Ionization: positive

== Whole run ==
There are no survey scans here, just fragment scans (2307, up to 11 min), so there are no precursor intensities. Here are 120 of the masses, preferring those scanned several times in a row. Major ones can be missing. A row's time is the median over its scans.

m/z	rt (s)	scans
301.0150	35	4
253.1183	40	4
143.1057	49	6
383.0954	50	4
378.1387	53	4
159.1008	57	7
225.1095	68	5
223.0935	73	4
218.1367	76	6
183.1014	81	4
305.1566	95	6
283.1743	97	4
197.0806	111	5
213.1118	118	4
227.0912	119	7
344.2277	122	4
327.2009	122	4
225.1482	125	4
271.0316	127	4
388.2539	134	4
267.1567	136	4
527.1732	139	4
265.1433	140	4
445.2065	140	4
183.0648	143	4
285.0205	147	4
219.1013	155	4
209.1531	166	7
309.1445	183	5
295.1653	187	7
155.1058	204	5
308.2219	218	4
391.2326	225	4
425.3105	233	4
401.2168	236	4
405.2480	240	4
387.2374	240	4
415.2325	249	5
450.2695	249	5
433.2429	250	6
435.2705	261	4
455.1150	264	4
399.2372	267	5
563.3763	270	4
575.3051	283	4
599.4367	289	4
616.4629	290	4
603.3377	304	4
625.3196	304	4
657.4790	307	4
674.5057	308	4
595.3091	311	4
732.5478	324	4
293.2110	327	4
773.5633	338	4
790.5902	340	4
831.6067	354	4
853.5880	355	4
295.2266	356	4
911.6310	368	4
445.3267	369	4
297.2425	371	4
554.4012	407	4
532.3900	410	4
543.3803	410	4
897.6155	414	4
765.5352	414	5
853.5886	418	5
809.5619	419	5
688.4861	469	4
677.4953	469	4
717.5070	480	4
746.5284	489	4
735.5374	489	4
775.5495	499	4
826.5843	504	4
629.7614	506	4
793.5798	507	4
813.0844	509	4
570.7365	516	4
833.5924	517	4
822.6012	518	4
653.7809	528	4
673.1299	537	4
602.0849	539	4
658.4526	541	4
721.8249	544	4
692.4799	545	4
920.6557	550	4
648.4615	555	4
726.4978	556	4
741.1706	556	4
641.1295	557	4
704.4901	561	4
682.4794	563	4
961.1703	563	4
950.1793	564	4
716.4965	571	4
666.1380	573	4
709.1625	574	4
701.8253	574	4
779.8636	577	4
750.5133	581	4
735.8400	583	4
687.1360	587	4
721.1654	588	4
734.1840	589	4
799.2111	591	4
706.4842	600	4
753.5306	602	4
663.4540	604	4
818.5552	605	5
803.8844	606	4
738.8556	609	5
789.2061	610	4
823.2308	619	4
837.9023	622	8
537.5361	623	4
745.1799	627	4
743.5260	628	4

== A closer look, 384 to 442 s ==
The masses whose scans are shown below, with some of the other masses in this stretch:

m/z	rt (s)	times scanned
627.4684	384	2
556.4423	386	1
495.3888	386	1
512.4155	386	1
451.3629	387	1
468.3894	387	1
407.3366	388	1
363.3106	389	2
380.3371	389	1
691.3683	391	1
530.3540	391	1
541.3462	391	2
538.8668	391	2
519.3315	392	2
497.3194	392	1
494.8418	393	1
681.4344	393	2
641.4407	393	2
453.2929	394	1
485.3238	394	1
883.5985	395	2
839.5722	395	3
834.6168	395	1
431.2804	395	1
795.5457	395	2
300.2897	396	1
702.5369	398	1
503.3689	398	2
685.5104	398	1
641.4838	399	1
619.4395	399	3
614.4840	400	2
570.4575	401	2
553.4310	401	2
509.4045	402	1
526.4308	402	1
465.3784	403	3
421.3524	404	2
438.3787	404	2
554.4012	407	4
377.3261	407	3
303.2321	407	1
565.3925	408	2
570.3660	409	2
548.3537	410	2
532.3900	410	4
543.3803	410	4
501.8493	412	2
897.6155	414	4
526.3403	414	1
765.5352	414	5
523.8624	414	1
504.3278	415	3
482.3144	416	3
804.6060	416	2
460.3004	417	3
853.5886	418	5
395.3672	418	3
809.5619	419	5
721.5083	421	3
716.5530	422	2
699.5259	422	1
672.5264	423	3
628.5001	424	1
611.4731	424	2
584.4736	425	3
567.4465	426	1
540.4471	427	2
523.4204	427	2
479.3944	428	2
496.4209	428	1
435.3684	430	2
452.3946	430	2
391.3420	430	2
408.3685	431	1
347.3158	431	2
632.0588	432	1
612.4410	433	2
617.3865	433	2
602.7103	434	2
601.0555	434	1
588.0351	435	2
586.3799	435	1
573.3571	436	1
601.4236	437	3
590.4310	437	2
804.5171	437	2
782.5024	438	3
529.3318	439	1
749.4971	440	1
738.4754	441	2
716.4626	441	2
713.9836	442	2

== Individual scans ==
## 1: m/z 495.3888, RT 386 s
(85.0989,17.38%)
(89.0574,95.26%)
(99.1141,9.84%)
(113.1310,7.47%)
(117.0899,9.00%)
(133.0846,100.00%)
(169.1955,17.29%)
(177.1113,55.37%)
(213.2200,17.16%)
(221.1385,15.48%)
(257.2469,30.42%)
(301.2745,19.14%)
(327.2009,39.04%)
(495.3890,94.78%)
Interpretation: Composition C26H55O8+; not identified further. This ion alone may not settle the call.

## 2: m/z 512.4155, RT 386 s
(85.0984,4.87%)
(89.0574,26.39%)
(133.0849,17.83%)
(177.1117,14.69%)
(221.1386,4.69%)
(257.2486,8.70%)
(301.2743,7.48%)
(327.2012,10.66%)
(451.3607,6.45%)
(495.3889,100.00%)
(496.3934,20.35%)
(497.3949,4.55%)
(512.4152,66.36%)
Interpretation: [M+NH4]+ of C26H54O8; a weak lead is Dodecylheptaglycol, CCCCCCCCCCCCOCCOCCOCCOCCOCCOCCOCCO or something close to it. Class: Organooxygen compounds.
Peak assignments: 133.0849 C6H13O3+; 177.1117 C8H17O4+; 221.1386 C10H21O5+; 327.2012 C14H31O8+; 451.3607 C24H51O7+; 495.3889 C26H55O8+; 512.4152 C26H58NO8+ precursor

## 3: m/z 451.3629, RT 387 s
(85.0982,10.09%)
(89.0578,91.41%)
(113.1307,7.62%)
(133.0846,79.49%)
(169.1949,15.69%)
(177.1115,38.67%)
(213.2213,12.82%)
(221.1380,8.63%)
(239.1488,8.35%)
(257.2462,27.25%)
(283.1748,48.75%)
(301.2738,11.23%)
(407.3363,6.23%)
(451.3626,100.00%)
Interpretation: Ion C24H51O7+, likely [M+H]+ of C24H50O7; structure open.

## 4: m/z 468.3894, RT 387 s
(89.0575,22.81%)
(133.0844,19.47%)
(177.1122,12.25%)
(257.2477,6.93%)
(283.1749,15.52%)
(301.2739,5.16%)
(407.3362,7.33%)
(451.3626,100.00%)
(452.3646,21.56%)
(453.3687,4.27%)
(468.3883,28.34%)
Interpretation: Appears at about the same time as scan 3, and the two masses fit one molecule, C24H50O7, as [M+H]+ there and [M+NH4]+ here. [M+NH4]+ of C24H50O7; a weak lead is Hexaethylene glycol monododecyl ether, CCCCCCCCCCCCOCCOCCOCCOCCOCCOCCO or something close to it. This ion alone may not settle the call.
Peak assignments: 257.2477 C16H33O2+; 283.1749 C12H27O7+; 407.3362 C22H47O6+; 451.3626 C24H51O7+; 468.3883 C24H54NO7+ precursor

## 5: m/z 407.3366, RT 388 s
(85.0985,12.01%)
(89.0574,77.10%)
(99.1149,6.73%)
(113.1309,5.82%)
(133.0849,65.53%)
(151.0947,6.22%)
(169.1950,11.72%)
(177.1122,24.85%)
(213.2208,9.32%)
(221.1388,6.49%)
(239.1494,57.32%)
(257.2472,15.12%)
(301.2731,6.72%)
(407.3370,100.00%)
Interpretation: [M+H]+ of Laureth-5 (C22H46O6); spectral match. CCCCCCCCCCCCOCCOCCOCCOCCOCCO Chain isomers are possible. Compound class: Organic oxygen compounds > Organooxygen compounds.
Peak assignments: 169.1950 C12H25+; 239.1494 C10H23O6+; 407.3370 C22H47O6+ precursor

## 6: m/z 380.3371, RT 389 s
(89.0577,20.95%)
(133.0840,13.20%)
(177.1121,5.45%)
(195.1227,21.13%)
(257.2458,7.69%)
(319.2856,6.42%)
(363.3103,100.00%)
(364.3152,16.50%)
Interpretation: Composition C20H46NO5+; not identified further. This ion alone may not settle the call.
Peak assignments: 195.1227 C8H19O5+; 363.3103 C20H43O5+

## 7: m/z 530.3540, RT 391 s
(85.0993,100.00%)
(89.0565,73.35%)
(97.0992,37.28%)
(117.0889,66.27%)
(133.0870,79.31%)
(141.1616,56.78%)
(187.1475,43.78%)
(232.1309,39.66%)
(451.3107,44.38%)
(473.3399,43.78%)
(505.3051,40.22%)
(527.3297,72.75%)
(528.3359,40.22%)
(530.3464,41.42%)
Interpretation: No formula scored well. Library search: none.

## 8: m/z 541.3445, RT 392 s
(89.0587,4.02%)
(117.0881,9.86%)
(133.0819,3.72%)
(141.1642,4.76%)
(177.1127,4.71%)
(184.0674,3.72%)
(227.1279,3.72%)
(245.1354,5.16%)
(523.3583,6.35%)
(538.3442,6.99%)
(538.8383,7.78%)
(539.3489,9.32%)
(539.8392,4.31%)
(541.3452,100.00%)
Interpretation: By mass alone: 141.1642 C10H21+. No formula scored well. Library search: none.

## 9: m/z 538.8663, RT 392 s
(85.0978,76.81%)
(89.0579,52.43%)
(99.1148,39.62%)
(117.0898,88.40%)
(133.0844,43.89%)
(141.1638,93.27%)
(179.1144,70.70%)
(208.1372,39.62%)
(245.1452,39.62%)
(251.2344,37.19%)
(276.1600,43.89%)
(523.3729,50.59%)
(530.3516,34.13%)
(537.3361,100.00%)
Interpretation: By mass alone: 141.1638 C10H21+. No formula scored well. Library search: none.

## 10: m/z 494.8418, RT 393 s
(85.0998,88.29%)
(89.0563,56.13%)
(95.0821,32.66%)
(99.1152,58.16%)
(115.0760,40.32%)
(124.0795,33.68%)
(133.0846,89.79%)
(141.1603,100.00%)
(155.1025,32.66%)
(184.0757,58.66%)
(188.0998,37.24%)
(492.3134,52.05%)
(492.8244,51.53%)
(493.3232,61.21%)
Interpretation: No formula scored well. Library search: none.

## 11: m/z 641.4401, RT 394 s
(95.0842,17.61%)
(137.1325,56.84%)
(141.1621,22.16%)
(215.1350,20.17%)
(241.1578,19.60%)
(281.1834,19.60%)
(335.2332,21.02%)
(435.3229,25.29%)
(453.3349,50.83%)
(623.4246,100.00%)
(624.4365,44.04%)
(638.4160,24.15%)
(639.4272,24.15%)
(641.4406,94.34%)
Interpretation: Tentative composition C39H61O7+. A better scan would help confirm this.

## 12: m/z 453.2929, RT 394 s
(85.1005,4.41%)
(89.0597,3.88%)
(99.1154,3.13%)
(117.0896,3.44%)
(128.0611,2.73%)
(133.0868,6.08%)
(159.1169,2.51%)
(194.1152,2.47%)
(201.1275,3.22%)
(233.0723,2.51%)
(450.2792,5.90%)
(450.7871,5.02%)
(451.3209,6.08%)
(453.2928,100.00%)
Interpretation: By mass alone: 159.1169 C12H15+, 89.0597 C4H9O2+, 85.1005 C6H13+. Possible markers: 89.0597 (polyethylene glycol unit). No formula scored well. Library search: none.

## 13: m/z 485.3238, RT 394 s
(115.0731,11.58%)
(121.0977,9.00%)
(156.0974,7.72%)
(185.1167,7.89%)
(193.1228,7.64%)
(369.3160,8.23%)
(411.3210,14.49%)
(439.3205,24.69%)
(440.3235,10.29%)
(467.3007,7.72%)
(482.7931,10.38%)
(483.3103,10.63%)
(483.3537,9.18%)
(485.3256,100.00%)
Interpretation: Composition C30H45O5+; not identified further. A better scan would help confirm this.

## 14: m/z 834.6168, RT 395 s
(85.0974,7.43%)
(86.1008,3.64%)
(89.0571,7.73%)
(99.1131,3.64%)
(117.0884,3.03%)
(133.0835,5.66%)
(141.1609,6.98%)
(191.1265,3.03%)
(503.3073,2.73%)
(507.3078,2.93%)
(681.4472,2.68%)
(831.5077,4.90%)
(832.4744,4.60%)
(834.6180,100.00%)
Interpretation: Tentative composition C41H88NO15+. A better scan would help confirm this.

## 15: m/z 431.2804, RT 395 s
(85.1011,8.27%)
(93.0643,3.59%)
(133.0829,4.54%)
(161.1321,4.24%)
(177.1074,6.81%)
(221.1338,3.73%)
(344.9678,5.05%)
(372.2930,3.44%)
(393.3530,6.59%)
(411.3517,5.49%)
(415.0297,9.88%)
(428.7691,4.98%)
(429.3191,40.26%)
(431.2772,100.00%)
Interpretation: By mass alone: 161.1321 C12H17+, 85.1011 C6H13+. No formula scored well. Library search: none.

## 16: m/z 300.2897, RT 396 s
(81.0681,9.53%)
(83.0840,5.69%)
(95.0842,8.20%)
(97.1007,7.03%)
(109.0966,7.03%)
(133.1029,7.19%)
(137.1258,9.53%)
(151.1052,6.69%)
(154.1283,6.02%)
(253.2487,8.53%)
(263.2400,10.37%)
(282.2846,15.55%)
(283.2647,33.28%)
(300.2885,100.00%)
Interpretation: Composition C18H38NO2+; not identified further.

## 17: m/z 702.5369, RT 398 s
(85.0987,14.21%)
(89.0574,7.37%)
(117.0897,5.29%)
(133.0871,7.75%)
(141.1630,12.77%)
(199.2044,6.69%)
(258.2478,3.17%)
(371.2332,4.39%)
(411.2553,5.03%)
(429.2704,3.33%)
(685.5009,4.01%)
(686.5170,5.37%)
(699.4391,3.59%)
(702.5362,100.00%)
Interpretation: Tentative composition C35H76NO12+. A better scan would help confirm this.

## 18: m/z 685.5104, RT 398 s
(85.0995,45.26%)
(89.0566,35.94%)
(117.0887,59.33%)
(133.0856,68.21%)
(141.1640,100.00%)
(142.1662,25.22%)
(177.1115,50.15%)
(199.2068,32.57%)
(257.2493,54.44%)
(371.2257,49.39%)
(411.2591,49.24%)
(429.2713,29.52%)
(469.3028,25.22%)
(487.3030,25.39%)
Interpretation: Tentative composition C35H73O12+. A better scan would help confirm this.

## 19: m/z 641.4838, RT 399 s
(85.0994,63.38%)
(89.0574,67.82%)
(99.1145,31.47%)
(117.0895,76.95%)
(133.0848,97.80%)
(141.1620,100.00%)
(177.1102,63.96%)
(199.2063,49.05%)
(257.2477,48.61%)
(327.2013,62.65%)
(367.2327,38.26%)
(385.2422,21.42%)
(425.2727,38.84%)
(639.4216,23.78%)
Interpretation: Tentative composition C33H69O11+. A better scan would help confirm this. Much of the strong signal is not assigned to this ion.

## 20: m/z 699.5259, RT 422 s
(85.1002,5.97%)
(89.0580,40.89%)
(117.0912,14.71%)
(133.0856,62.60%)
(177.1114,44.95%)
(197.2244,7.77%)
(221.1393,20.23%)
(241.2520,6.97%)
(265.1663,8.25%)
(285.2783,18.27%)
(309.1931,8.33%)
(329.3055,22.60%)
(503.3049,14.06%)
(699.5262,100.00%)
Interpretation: Ion C36H75O12+, likely [M+H]+ of C36H74O12; structure open. Class: Organooxygen compounds.
Possible structures for C36H74O12 [M+H]+ (probability): CCCCCCCCCCCCCCOCCOCCOCCOCCOCCOCCOCCOCCOCCOCCOCCO 47%; none of these 53%
Peak assignments: 85.1002 C6H13+; 117.0912 C6H13O2+; 133.0856 C6H13O3+; 177.1114 C8H17O4+; 241.2520 C16H33O+; 285.2783 C18H37O2+; 329.3055 C20H41O3+; 503.3049 C22H47O12+; 699.5262 C36H75O12+ precursor

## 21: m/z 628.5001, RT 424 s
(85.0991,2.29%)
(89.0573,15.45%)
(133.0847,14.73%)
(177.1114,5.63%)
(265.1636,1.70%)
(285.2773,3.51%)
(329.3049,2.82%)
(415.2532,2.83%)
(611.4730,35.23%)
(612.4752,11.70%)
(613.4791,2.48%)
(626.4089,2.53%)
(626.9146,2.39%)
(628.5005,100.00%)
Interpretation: Ion C32H70NO10+, likely [M+NH4]+ of C32H66O10; structure open. A better scan would help confirm this.
Peak assignments: 133.0847 C6H13O3+; 177.1114 C8H17O4+; 265.1636 C12H25O6+; 285.2773 C18H37O2+; 329.3049 C20H41O3+; 415.2532 C18H39O10+; 611.4730 C32H67O10+; 628.5005 C32H70NO10+ precursor

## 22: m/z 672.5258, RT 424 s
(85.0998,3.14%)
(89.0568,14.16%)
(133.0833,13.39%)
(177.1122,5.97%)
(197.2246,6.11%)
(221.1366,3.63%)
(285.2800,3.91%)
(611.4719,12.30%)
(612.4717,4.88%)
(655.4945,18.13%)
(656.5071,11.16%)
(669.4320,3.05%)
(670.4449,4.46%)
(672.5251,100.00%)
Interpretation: Tentative composition C34H74NO11+. A better scan would help confirm this.

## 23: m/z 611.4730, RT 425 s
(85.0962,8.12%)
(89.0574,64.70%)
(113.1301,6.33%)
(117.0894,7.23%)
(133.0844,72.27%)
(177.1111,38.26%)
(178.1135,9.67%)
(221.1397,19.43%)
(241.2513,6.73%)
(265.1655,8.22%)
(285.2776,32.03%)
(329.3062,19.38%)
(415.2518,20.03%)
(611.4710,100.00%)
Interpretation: Comes out with scan 21, and the two masses fit one molecule, C32H66O10, as [M+NH4]+ there and [M+H]+ here. The ion is then C32H67O10+.

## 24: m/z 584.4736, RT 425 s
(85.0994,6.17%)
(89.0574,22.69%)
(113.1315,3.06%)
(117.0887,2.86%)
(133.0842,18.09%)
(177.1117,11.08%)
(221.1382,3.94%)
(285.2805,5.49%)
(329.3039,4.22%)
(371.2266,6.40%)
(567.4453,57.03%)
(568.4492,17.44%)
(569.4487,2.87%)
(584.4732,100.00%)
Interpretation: [M+NH4]+ of C30H62O9; a weak lead is CCCCCCCCCCCCCCOCCOCCOCCOCCOCCOCCOCCOCCO or something close to it. A better scan would help confirm this.
Peak assignments: 113.1315 C8H17+; 177.1117 C8H17O4+; 221.1382 C10H21O5+; 371.2266 C16H35O9+; 567.4453 C30H63O9+; 584.4732 C30H66NO9+ precursor

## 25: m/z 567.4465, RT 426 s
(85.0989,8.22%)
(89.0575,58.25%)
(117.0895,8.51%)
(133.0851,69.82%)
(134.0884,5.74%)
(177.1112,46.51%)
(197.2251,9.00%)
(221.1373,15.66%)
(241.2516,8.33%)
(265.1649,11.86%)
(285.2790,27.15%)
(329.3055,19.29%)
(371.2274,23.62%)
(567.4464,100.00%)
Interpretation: Elutes with scan 24, and the two masses fit one molecule, C30H62O9, as [M+NH4]+ there and [M+H]+ here. That would make the ion C30H63O9+.
Possible structures for C30H62O9 [M+H]+ (probability): CCCCCCCCCCCCCCOCCOCCOCCOCCOCCOCCOCCOCCO 49%; none of these 51%
Peak assignments: 133.0851 C6H13O3+; 177.1112 C8H17O4+; 197.2251 C14H29+; 221.1373 C10H21O5+; 241.2516 C16H33O+; 265.1649 C12H25O6+; 285.2790 C18H37O2+; 329.3055 C20H41O3+; 371.2274 C16H35O9+; 567.4464 C30H63O9+ precursor

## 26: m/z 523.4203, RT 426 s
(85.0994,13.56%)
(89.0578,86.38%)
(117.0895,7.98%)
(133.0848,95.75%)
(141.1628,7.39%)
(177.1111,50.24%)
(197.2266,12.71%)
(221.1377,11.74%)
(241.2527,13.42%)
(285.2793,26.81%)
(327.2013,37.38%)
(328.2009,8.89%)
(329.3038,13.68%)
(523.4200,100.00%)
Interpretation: Tentative composition C28H59O8+. A better scan would help confirm this.
Possible structures for C28H58O8 [M+H]+ (probability): CCCCCCCCCCCCCCOCCOCCOCCOCCOCCOCCOCCO 31%; CC(C)(C)OCCCCCCCCCCCCOCCOCCOCCOCCOCCOCCO 3%; none of these 66%
Peak assignments: 141.1628 C10H21+; 197.2266 C14H29+; 241.2527 C16H33O+; 285.2793 C18H37O2+; 327.2013 C14H31O8+; 329.3038 C20H41O3+; 523.4200 C28H59O8+ precursor

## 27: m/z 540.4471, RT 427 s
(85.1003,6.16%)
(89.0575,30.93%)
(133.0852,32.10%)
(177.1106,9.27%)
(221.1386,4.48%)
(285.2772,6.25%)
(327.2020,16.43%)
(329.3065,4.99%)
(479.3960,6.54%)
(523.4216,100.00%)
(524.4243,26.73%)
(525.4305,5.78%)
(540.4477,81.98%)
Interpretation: Tentative composition C28H62NO8+. A better scan would help confirm this.
Possible structures for C28H58O8 [M+NH4]+ (probability): CCCCCCCCCCCCCCOCCOCCOCCOCCOCCOCCOCCO 24%; none of these 76%
Peak assignments: 85.1003 C6H13+; 285.2772 C18H37O2+; 327.2020 C14H31O8+; 523.4216 C28H59O8+; 540.4477 C28H62NO8+ precursor

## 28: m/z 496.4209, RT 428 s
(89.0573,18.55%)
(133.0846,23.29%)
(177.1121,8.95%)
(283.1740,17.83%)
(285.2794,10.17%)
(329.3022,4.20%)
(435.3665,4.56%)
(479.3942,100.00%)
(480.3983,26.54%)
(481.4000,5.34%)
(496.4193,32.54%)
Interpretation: Tentative composition C26H58NO7+. A better scan would help confirm this.
Possible structures for C26H54O7 [M+NH4]+ (probability): 3,6,9,12,15,18-Hexaoxadotriacontan-1-ol, CCCCCCCCCCCCCCOCCOCCOCCOCCOCCOCCO 24%; none of these 76%
Peak assignments: 283.1740 C12H27O7+; 435.3665 C24H51O6+; 479.3942 C26H55O7+; 496.4193 C26H58NO7+ precursor

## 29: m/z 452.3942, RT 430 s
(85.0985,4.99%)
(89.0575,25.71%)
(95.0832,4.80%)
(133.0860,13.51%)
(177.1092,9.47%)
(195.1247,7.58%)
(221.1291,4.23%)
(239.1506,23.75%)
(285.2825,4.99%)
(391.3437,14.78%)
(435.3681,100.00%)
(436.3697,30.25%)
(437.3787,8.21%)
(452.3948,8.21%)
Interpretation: Tentative composition C24H54NO6+. A better scan would help confirm this.
Possible structures for C24H50O6 [M+NH4]+ (probability): CCCCCCCCCCCCCCOCCOCCOCCOCCOCCO 25%; none of these 75%
Peak assignments: 435.3681 C24H51O6+; 452.3948 C24H54NO6+ precursor

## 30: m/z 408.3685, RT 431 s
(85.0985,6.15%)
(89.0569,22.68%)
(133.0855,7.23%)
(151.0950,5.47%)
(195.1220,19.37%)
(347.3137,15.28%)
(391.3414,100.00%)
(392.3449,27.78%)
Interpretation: [M+NH4]+ of C22H46O5; a weak lead is 2-[2-[2-(2-tetradecoxyethoxy)ethoxy]ethoxy]ethanol, CCCCCCCCCCCCCCOCCOCCOCCOCCO or something close to it. Class: Organooxygen compounds. A better scan would help confirm this.
Peak assignments: 195.1220 C8H19O5+; 347.3137 C20H43O4+; 391.3414 C22H47O5+

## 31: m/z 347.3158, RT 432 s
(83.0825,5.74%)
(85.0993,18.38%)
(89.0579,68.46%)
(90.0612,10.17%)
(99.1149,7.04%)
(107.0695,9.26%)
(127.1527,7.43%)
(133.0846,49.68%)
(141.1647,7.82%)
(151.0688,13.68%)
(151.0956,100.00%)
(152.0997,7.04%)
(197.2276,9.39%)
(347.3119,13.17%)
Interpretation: Composition C20H43O4+; not identified further. A better scan would help confirm this.

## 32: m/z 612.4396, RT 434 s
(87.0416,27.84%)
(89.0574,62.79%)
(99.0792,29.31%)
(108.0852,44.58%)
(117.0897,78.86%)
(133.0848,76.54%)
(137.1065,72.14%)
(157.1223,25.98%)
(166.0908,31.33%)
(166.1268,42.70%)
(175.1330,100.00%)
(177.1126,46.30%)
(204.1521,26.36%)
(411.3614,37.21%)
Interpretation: By mass alone: 157.1223 C9H17O2+, 137.1065 C8H13N2+. No formula scored well. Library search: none.

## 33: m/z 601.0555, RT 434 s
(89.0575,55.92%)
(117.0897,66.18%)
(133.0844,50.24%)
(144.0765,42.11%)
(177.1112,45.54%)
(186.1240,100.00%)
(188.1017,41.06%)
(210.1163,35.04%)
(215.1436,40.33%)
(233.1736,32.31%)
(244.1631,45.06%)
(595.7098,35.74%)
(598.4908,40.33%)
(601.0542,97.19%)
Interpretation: By mass alone: 144.0765 C5H10N3O2+. No formula scored well. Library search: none.

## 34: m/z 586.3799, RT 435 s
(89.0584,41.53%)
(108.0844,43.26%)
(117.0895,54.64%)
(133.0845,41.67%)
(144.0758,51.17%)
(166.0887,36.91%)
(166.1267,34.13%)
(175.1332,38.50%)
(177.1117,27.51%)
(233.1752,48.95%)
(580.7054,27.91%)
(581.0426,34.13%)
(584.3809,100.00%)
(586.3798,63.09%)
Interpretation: Tentative composition C27H56NO12+. The call may need more than this one scan.

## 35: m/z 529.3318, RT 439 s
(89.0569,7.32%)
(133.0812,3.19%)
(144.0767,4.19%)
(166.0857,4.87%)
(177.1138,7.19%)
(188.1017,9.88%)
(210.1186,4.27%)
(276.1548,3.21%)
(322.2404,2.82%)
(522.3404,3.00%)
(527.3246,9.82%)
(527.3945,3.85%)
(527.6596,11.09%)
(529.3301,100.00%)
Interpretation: No formula scored well. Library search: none.

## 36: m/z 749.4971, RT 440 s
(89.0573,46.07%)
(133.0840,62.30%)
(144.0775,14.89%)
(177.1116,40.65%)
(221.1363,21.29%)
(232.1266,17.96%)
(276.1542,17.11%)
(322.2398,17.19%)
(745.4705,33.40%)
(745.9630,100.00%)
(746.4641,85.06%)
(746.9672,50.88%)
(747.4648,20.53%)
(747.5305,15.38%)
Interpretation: No formula scored well. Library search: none.

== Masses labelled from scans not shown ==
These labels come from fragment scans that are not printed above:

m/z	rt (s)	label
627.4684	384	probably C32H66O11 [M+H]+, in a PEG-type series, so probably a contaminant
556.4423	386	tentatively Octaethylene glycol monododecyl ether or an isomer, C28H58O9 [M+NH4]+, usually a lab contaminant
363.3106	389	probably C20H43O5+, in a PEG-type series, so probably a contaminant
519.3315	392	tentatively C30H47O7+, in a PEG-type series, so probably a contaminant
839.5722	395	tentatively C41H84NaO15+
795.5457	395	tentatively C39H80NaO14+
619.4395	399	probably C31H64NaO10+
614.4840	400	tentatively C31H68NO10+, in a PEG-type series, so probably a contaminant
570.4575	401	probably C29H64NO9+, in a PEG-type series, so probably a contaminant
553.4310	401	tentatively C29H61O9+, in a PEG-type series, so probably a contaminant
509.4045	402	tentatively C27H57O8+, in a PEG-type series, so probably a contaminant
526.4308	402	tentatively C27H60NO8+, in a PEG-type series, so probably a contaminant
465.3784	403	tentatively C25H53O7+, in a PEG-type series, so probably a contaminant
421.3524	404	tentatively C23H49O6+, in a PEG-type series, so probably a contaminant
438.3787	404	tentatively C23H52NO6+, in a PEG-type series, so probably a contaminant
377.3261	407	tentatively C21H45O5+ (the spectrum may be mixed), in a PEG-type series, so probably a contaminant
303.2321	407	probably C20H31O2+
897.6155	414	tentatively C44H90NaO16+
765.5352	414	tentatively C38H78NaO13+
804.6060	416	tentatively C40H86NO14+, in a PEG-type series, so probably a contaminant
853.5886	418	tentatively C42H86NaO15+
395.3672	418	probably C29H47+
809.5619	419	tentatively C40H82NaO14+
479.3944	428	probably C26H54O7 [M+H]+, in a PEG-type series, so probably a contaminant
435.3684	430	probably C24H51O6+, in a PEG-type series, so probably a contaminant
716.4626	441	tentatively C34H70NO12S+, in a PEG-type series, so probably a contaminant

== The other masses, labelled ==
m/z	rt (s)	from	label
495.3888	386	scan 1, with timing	probably [M+H]+ of the molecule that gives 512.4155 (tentatively Dodecylheptaglycol or an isomer), usually a lab contaminant
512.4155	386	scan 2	tentatively Dodecylheptaglycol or an isomer, C26H54O8 [M+NH4]+, usually a lab contaminant
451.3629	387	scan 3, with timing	probably [M+H]+ of the molecule that gives 468.3894 (tentatively Hexaethylene glycol monododecyl ether or an isomer), usually a lab contaminant
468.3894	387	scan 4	tentatively Hexaethylene glycol monododecyl ether or an isomer, C24H50O7 [M+NH4]+, usually a lab contaminant
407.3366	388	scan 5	putatively Laureth-5 or an isomer, C22H46O6 [M+H]+, usually a lab contaminant
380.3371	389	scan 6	probably C20H46NO5+
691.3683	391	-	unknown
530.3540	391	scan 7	unknown
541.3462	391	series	likely an ethoxylated polymer, one of a series with steps of C2H4O
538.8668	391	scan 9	unknown
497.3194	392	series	likely an ethoxylated polymer, one of a series with steps of C2H4O
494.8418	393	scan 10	unknown
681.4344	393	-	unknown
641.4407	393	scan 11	tentatively C39H61O7+
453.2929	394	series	likely an ethoxylated polymer, one of a series with steps of C2H4O
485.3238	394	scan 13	probably C30H45O5+
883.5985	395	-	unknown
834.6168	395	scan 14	tentatively C41H88NO15+
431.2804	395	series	likely an ethoxylated polymer, one of a series with steps of C2H4O
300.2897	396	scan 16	probably C18H38NO2+
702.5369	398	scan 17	tentatively C35H76NO12+
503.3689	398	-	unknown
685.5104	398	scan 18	tentatively C35H73O12+, in a PEG-type series, so probably a contaminant
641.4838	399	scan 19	tentatively C33H69O11+ (the spectrum may be mixed), in a PEG-type series, so probably a contaminant
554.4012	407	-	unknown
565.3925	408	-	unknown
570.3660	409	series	likely an ethoxylated polymer, one of a series with steps of C2H4O
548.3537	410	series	likely an ethoxylated polymer, one of a series with steps of C2H4O
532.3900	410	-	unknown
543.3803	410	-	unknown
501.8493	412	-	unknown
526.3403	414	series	likely an ethoxylated polymer, one of a series with steps of C2H4O
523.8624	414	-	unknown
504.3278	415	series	likely an ethoxylated polymer, one of a series with steps of C2H4O
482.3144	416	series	likely an ethoxylated polymer, one of a series with steps of C2H4O
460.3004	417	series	likely an ethoxylated polymer, one of a series with steps of C2H4O
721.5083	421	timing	probably [M+Na]+ of the molecule that gives 699.5259 (C36H74O12), in a PEG-type series, so probably a contaminant
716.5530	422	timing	probably [M+NH4]+ of the molecule that gives 699.5259 (C36H74O12), in a PEG-type series, so probably a contaminant
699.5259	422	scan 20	probably C36H74O12 [M+H]+, in a PEG-type series, so probably a contaminant
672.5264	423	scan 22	tentatively C34H74NO11+, in a PEG-type series, so probably a contaminant
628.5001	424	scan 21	probably C32H66O10 [M+NH4]+, in a PEG-type series, so probably a contaminant
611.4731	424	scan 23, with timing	probably [M+H]+ of the molecule that gives 628.5001 (C32H66O10), in a PEG-type series, so probably a contaminant
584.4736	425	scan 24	tentatively CCCCCCCCCCCCCCOCCOCCOCCOCCOCCOCCOCCOCCO or an isomer, C30H62O9 [M+NH4]+, usually a lab contaminant
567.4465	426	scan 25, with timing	probably [M+H]+ of the molecule that gives 584.4736 (tentatively CCCCCCCCCCCCCCOCCOCCOCCOCCOCCOCCOCCOCCO or an isomer), usually a lab contaminant
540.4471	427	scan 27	tentatively C28H62NO8+, in a PEG-type series, so probably a contaminant
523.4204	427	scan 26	tentatively C28H59O8+, in a PEG-type series, so probably a contaminant
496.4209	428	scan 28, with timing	probably [M+NH4]+ of the molecule that gives 479.3944 (C26H54O7), in a PEG-type series, so probably a contaminant
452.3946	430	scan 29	tentatively C24H54NO6+, in a PEG-type series, so probably a contaminant
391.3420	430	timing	probably [M+H]+ of the molecule that gives 408.3685 (C22H46O5), usually a lab contaminant
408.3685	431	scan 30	tentatively 2-[2-[2-(2-tetradecoxyethoxy)ethoxy]ethoxy]ethanol or an isomer, C22H46O5 [M+NH4]+, usually a lab contaminant
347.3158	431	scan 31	probably C20H43O4+, in a PEG-type series, so probably a contaminant
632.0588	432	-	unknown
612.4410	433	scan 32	unknown
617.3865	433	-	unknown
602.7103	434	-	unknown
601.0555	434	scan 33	unknown
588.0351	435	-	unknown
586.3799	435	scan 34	tentatively C27H56NO12+
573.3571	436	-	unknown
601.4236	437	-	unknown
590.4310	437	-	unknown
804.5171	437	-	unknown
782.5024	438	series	likely an ethoxylated polymer, one of a series with steps of C2H4O
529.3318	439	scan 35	unknown
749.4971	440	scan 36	unknown
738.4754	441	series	likely an ethoxylated polymer, one of a series with steps of C2H4O
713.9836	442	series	likely an ethoxylated polymer, one of a series with steps of C2H4O

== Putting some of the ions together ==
- At 386 s, 2 masses probably come from one molecule, tentatively Dodecylheptaglycol or an isomer (C26H54O8), usually a lab contaminant: 512.4155 [M+NH4]+ and 495.3888 [M+H]+.
- At 387 s, 2 masses probably come from one molecule, tentatively Hexaethylene glycol monododecyl ether or an isomer (C24H50O7), usually a lab contaminant: 468.3894 [M+NH4]+ and 451.3629 [M+H]+.
- At 422 s, 3 masses probably come from one molecule, C36H74O12, in a PEG-type series, so probably a contaminant: 699.5259 [M+H]+, 721.5083 [M+Na]+ and 716.5530 [M+NH4]+.
- At 424 s, 2 masses probably come from one molecule, C32H66O10, in a PEG-type series, so probably a contaminant: 628.5001 [M+NH4]+ and 611.4731 [M+H]+.
- At 425 s, 2 masses probably come from one molecule, tentatively CCCCCCCCCCCCCCOCCOCCOCCOCCOCCOCCOCCOCCO or an isomer (C30H62O9), usually a lab contaminant: 584.4736 [M+NH4]+ and 567.4465 [M+H]+.
- At 428 s, 2 masses probably come from one molecule, C26H54O7, in a PEG-type series, so probably a contaminant: 479.3944 [M+H]+ and 496.4209 [M+NH4]+.
- At 431 s, 2 masses probably come from one molecule, tentatively 2-[2-[2-(2-tetradecoxyethoxy)ethoxy]ethoxy]ethanol or an isomer (C22H46O5), usually a lab contaminant: 408.3685 [M+NH4]+ and 391.3420 [M+H]+.